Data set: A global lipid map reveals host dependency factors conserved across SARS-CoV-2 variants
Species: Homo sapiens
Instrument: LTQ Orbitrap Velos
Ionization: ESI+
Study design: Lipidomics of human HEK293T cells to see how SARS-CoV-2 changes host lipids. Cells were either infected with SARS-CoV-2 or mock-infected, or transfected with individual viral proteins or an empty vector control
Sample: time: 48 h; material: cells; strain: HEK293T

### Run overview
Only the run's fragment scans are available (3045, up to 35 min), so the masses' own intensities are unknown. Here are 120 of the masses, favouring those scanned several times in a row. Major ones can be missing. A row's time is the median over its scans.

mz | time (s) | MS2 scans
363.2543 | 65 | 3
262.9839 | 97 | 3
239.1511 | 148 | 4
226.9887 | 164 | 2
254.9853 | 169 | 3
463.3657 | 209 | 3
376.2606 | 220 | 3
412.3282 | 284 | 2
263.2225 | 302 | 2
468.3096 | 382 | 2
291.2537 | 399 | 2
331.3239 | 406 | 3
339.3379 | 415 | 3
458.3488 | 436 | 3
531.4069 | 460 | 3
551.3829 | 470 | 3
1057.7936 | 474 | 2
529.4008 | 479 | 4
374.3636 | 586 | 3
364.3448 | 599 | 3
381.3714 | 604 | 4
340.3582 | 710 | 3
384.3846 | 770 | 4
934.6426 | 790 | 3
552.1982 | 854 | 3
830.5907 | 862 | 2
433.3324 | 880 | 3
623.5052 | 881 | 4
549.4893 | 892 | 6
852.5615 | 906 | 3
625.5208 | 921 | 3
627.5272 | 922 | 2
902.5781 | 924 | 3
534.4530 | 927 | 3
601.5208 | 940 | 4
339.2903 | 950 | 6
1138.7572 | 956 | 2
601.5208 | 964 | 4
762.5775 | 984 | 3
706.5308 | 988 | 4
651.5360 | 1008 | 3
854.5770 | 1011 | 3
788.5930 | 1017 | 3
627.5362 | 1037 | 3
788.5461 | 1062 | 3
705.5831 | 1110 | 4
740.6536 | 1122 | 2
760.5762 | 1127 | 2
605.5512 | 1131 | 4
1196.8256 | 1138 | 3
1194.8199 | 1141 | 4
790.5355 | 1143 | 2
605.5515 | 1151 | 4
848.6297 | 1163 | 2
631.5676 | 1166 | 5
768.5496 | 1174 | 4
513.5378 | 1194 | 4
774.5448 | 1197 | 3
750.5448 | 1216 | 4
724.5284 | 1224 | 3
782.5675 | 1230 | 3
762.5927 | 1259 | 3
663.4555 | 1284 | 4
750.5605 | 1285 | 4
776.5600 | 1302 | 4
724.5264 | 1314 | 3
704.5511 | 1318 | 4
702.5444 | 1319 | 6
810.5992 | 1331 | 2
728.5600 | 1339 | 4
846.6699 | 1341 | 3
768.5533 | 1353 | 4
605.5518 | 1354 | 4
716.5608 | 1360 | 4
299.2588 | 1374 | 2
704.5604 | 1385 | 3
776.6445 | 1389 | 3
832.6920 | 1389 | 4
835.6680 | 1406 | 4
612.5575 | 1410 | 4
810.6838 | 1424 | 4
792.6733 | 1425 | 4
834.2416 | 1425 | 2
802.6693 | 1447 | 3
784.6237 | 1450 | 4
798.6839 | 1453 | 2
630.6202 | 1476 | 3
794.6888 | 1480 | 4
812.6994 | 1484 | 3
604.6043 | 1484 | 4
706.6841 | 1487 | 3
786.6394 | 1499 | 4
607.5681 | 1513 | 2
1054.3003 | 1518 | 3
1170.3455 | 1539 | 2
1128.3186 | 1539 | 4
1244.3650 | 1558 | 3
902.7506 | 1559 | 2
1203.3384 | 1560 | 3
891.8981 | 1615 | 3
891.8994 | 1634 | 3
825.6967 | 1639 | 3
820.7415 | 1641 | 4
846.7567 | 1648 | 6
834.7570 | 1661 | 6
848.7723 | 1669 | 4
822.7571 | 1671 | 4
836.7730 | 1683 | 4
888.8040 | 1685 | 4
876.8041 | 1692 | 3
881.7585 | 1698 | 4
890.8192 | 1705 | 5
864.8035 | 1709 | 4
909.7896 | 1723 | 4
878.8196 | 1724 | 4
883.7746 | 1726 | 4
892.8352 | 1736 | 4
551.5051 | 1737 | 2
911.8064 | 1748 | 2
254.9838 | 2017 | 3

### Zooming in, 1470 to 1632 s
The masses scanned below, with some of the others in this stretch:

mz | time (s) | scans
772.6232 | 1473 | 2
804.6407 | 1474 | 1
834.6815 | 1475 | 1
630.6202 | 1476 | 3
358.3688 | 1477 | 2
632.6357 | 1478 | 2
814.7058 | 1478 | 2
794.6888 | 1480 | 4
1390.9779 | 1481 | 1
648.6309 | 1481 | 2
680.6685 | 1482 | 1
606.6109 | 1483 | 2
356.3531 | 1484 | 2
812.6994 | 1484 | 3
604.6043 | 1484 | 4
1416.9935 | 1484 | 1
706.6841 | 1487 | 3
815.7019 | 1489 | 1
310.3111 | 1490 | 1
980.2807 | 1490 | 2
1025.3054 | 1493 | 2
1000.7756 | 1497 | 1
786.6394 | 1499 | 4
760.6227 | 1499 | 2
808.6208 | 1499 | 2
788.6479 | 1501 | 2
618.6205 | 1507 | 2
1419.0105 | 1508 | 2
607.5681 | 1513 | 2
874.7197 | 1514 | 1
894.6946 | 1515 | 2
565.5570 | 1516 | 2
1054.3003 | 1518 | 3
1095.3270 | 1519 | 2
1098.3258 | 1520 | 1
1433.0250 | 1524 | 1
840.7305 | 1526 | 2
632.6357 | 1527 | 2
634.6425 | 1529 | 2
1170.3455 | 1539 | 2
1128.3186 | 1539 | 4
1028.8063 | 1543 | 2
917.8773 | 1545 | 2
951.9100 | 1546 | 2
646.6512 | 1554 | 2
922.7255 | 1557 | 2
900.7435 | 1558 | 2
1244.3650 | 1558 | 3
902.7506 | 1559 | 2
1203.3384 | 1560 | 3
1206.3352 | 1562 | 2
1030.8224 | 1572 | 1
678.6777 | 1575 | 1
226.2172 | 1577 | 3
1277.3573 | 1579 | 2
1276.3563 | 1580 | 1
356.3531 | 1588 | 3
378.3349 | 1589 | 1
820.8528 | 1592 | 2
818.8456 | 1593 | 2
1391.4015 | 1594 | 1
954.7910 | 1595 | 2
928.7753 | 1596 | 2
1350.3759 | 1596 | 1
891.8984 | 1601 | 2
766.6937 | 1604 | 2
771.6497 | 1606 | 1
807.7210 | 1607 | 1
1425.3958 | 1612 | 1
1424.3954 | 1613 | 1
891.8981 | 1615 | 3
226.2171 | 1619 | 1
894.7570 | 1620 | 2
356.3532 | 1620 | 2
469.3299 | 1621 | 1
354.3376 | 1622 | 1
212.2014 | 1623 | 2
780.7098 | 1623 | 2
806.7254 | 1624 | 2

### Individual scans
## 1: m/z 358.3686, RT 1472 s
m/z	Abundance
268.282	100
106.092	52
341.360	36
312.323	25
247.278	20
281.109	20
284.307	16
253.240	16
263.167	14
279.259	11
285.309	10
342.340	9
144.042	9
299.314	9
Tentative composition C22H48NO2+.

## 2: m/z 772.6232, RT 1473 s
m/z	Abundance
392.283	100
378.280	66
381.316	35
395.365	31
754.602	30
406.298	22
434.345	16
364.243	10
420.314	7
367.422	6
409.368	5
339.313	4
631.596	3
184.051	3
Tentative composition C44H87NO7P+.

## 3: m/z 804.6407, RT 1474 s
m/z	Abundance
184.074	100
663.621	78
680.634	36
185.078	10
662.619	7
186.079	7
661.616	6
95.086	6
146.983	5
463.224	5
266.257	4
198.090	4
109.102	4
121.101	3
Tentative composition C45H89NO8P+. What was isolated is the M+2 isotope of that ion.

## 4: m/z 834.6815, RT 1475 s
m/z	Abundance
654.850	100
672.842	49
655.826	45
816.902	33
Tentative composition C48H93NNaO8+. Another ion of the same compound would help confirm this.

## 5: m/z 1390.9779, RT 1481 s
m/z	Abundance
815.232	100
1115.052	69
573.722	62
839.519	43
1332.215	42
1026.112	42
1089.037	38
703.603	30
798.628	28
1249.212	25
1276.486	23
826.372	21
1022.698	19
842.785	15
Tentative composition C75H142NO17P2+. This scan alone may not settle the call.

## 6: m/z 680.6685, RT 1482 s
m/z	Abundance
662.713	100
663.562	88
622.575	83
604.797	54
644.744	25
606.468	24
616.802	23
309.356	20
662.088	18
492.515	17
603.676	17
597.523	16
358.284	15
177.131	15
Reads as inorganic or metal-containing ion.

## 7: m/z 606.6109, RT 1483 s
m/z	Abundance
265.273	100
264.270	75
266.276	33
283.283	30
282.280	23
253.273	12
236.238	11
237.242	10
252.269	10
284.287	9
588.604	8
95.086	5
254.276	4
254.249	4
Tentative composition C40H78NO2+. What was isolated is the M+2 isotope of that ion.

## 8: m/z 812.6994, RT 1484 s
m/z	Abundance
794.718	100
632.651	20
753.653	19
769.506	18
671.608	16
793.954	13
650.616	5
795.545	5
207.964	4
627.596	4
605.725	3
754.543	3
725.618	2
Tentative composition C48H94NO8+. Some main peaks are unassigned, so the spectrum may be mixed.

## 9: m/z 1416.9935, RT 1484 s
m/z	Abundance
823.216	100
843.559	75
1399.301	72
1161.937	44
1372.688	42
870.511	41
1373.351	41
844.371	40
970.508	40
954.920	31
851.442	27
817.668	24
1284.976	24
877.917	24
Tentative composition C77H144NO17P2+. Some main peaks are unassigned, so the spectrum may be mixed.

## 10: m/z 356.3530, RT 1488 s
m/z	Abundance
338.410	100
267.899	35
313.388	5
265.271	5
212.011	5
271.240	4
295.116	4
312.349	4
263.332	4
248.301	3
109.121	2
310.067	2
Tentative composition C22H46NO2+. Some main peaks are unassigned, so the spectrum may be mixed.

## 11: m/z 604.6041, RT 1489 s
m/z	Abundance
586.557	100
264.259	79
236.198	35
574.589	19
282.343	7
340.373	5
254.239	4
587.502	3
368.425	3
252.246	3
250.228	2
Composition C40H78NO2+; not identified further. This scan alone may not settle the call. Some main peaks are unassigned, so the spectrum may be mixed.

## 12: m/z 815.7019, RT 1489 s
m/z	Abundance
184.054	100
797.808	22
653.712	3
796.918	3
Probably SM 42:1;O2, C47H95N2O6P, as [M+H]+.

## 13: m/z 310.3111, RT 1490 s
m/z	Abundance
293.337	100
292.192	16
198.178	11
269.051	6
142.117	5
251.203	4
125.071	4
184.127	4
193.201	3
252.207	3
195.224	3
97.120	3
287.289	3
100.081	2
Composition C20H40NO+; not identified further. This scan alone may not settle the call. Some main peaks are unassigned, so the spectrum may be mixed.

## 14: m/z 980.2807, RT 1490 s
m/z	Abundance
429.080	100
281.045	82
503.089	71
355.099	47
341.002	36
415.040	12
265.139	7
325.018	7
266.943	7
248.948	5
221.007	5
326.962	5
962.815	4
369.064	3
Reads as siloxane background ion. This scan alone may not settle the call.

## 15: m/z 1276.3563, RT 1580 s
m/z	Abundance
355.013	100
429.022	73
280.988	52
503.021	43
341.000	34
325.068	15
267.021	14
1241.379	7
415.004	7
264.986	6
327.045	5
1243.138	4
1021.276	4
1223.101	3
Reads as siloxane background ion. This scan alone may not settle the call.

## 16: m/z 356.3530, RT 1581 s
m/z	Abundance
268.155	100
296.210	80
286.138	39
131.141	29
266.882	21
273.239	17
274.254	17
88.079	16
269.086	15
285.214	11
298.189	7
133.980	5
Composition C22H46NO2+; not identified further. Some main peaks are unassigned, so the spectrum may be mixed.

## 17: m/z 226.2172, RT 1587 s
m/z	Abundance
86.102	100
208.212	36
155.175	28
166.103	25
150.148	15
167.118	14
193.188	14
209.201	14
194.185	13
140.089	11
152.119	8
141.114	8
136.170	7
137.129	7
Tentative composition C14H28NO+. This scan alone may not settle the call. Some main peaks are unassigned, so the spectrum may be mixed.

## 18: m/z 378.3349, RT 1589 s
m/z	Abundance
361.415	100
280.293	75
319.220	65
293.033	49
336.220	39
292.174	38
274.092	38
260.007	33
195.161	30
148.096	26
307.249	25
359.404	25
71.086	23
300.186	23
Composition C22H45NNaO2+; not identified further. Another ion of the same compound would help confirm this. Some main peaks are unassigned, so the spectrum may be mixed.

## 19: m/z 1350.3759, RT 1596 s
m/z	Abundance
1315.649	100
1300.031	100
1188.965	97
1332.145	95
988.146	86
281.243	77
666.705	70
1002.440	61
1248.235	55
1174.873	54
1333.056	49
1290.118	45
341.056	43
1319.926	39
Reads as siloxane background ion. This scan alone may not settle the call.

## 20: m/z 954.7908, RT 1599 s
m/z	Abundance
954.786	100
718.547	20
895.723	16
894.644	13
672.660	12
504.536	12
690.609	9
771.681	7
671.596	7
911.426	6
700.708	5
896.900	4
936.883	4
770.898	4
Tentative composition C56H109NO8P+. Another ion of the same compound would help confirm this.

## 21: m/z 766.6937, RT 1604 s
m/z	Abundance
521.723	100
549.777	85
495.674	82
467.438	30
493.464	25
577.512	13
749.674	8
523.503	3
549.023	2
Tentative composition C47H92NO6+. Some main peaks are unassigned, so the spectrum may be mixed.

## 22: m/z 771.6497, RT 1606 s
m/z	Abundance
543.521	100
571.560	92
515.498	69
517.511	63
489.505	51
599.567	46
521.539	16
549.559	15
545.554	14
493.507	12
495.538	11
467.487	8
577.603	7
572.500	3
Tentative composition C47H88NaO6+. Another ion of the same compound would help confirm this.

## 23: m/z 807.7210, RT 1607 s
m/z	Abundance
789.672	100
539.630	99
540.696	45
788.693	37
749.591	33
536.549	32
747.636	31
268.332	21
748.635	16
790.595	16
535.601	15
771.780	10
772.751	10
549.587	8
Tentative composition C49H95N2O6+. Another ion of the same compound would help confirm this.

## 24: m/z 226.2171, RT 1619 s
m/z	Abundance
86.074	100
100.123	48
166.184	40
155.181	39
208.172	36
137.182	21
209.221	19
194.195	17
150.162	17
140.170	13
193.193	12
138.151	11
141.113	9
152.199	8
Tentative composition C14H28NO+. This scan alone may not settle the call. Some main peaks are unassigned, so the spectrum may be mixed.

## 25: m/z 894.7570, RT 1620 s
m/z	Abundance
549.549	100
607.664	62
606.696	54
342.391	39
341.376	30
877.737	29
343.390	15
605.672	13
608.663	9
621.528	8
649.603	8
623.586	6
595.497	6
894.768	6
Tentative composition C57H100NO6+.

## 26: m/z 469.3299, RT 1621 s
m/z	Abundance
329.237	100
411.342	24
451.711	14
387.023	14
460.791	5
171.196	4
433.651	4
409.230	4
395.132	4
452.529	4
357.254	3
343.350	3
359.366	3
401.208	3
Tentative composition C28H46NaO4+. This scan alone may not settle the call. Some main peaks are unassigned, so the spectrum may be mixed.

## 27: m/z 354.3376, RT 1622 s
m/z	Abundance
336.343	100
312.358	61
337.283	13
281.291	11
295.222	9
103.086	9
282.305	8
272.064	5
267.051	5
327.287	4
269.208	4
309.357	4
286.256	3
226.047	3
Tentative composition C22H44NO2+. Some main peaks are unassigned, so the spectrum may be mixed.

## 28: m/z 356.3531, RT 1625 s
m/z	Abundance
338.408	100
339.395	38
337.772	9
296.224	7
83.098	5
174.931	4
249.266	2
Composition C22H46NO2+; not identified further. Some main peaks are unassigned, so the spectrum may be mixed.

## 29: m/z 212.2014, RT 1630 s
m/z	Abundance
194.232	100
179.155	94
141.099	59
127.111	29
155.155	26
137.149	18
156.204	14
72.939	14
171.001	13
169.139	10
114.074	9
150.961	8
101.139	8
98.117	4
Tentative composition C13H26NO+. Some main peaks are unassigned, so the spectrum may be mixed.

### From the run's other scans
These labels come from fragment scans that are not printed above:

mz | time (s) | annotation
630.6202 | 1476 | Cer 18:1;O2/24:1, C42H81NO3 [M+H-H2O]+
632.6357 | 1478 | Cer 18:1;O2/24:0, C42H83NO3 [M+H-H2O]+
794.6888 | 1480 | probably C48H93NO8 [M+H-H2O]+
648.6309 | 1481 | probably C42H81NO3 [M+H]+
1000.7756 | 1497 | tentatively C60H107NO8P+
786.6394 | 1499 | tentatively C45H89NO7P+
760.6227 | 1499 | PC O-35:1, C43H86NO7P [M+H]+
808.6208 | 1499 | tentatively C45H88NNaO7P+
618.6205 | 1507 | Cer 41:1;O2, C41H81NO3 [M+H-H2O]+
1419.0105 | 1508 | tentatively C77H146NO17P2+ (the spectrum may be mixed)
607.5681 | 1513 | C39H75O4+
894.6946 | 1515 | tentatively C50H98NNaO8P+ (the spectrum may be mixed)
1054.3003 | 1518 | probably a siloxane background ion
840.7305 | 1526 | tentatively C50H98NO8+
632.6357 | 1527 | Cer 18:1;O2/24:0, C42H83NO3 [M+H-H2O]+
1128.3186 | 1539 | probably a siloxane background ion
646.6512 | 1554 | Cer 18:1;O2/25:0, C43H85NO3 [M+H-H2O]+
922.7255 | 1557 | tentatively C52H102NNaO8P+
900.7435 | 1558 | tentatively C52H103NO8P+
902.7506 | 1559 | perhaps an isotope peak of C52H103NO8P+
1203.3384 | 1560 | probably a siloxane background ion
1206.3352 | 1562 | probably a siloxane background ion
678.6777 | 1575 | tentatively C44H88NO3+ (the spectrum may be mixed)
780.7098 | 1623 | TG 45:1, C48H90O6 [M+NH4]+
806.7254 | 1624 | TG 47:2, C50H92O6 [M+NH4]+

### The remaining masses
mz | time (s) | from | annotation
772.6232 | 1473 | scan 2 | tentatively C44H87NO7P+
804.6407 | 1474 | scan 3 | perhaps an isotope peak of C45H89NO8P+
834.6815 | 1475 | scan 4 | tentatively C48H93NNaO8+
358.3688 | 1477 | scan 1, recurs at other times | tentatively C22H48NO2+ (perhaps background, or a peak's tail)
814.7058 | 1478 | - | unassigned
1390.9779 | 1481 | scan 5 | tentatively C75H142NO17P2+
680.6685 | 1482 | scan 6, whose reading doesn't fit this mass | unassigned
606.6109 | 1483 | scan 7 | perhaps an isotope peak of C40H78NO2+
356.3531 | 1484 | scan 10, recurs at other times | tentatively C22H46NO2+ (the spectrum may be mixed) (perhaps background, or a peak's tail)
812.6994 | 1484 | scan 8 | tentatively C48H94NO8+ (the spectrum may be mixed)
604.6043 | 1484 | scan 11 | probably C40H78NO2+ (the spectrum may be mixed)
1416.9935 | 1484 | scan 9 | tentatively C77H144NO17P2+ (the spectrum may be mixed)
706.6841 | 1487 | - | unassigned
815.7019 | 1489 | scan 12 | likely SM 42:1;O2, C47H95N2O6P [M+H]+
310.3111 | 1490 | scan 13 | probably C20H40NO+ (the spectrum may be mixed)
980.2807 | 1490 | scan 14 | probably a siloxane background ion
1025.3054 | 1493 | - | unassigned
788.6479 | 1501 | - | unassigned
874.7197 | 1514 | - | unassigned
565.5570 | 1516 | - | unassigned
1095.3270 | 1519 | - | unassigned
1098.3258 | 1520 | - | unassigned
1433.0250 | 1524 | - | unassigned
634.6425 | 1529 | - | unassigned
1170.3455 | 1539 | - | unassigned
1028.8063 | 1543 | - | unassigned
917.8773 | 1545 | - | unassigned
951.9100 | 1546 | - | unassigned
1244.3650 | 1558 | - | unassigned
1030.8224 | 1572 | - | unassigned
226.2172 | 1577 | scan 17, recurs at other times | tentatively C14H28NO+ (the spectrum may be mixed) (perhaps background, or a peak's tail)
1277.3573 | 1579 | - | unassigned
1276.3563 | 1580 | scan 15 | probably a siloxane background ion
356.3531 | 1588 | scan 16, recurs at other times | probably C22H46NO2+ (the spectrum may be mixed) (perhaps background, or a peak's tail)
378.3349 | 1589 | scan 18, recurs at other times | probably C22H45NNaO2+ (the spectrum may be mixed) (perhaps background, or a peak's tail)
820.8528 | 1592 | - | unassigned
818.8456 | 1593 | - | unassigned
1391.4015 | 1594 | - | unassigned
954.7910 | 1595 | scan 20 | tentatively C56H109NO8P+
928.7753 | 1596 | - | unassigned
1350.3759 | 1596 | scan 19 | probably a siloxane background ion
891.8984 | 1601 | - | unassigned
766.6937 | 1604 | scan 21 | tentatively C47H92NO6+ (the spectrum may be mixed)
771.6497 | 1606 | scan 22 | tentatively C47H88NaO6+
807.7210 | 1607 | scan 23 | tentatively C49H95N2O6+
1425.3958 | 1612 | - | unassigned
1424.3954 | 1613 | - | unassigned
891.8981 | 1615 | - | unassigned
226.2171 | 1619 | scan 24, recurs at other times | tentatively C14H28NO+ (the spectrum may be mixed) (perhaps background, or a peak's tail)
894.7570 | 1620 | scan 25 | tentatively C57H100NO6+
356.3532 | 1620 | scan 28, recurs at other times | probably C22H46NO2+ (the spectrum may be mixed) (perhaps background, or a peak's tail)
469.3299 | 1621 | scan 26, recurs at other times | tentatively C28H46NaO4+ (the spectrum may be mixed) (perhaps background, or a peak's tail)
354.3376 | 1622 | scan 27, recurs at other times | tentatively C22H44NO2+ (the spectrum may be mixed) (perhaps background, or a peak's tail)
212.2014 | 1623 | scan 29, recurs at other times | tentatively C13H26NO+ (the spectrum may be mixed) (perhaps background, or a peak's tail)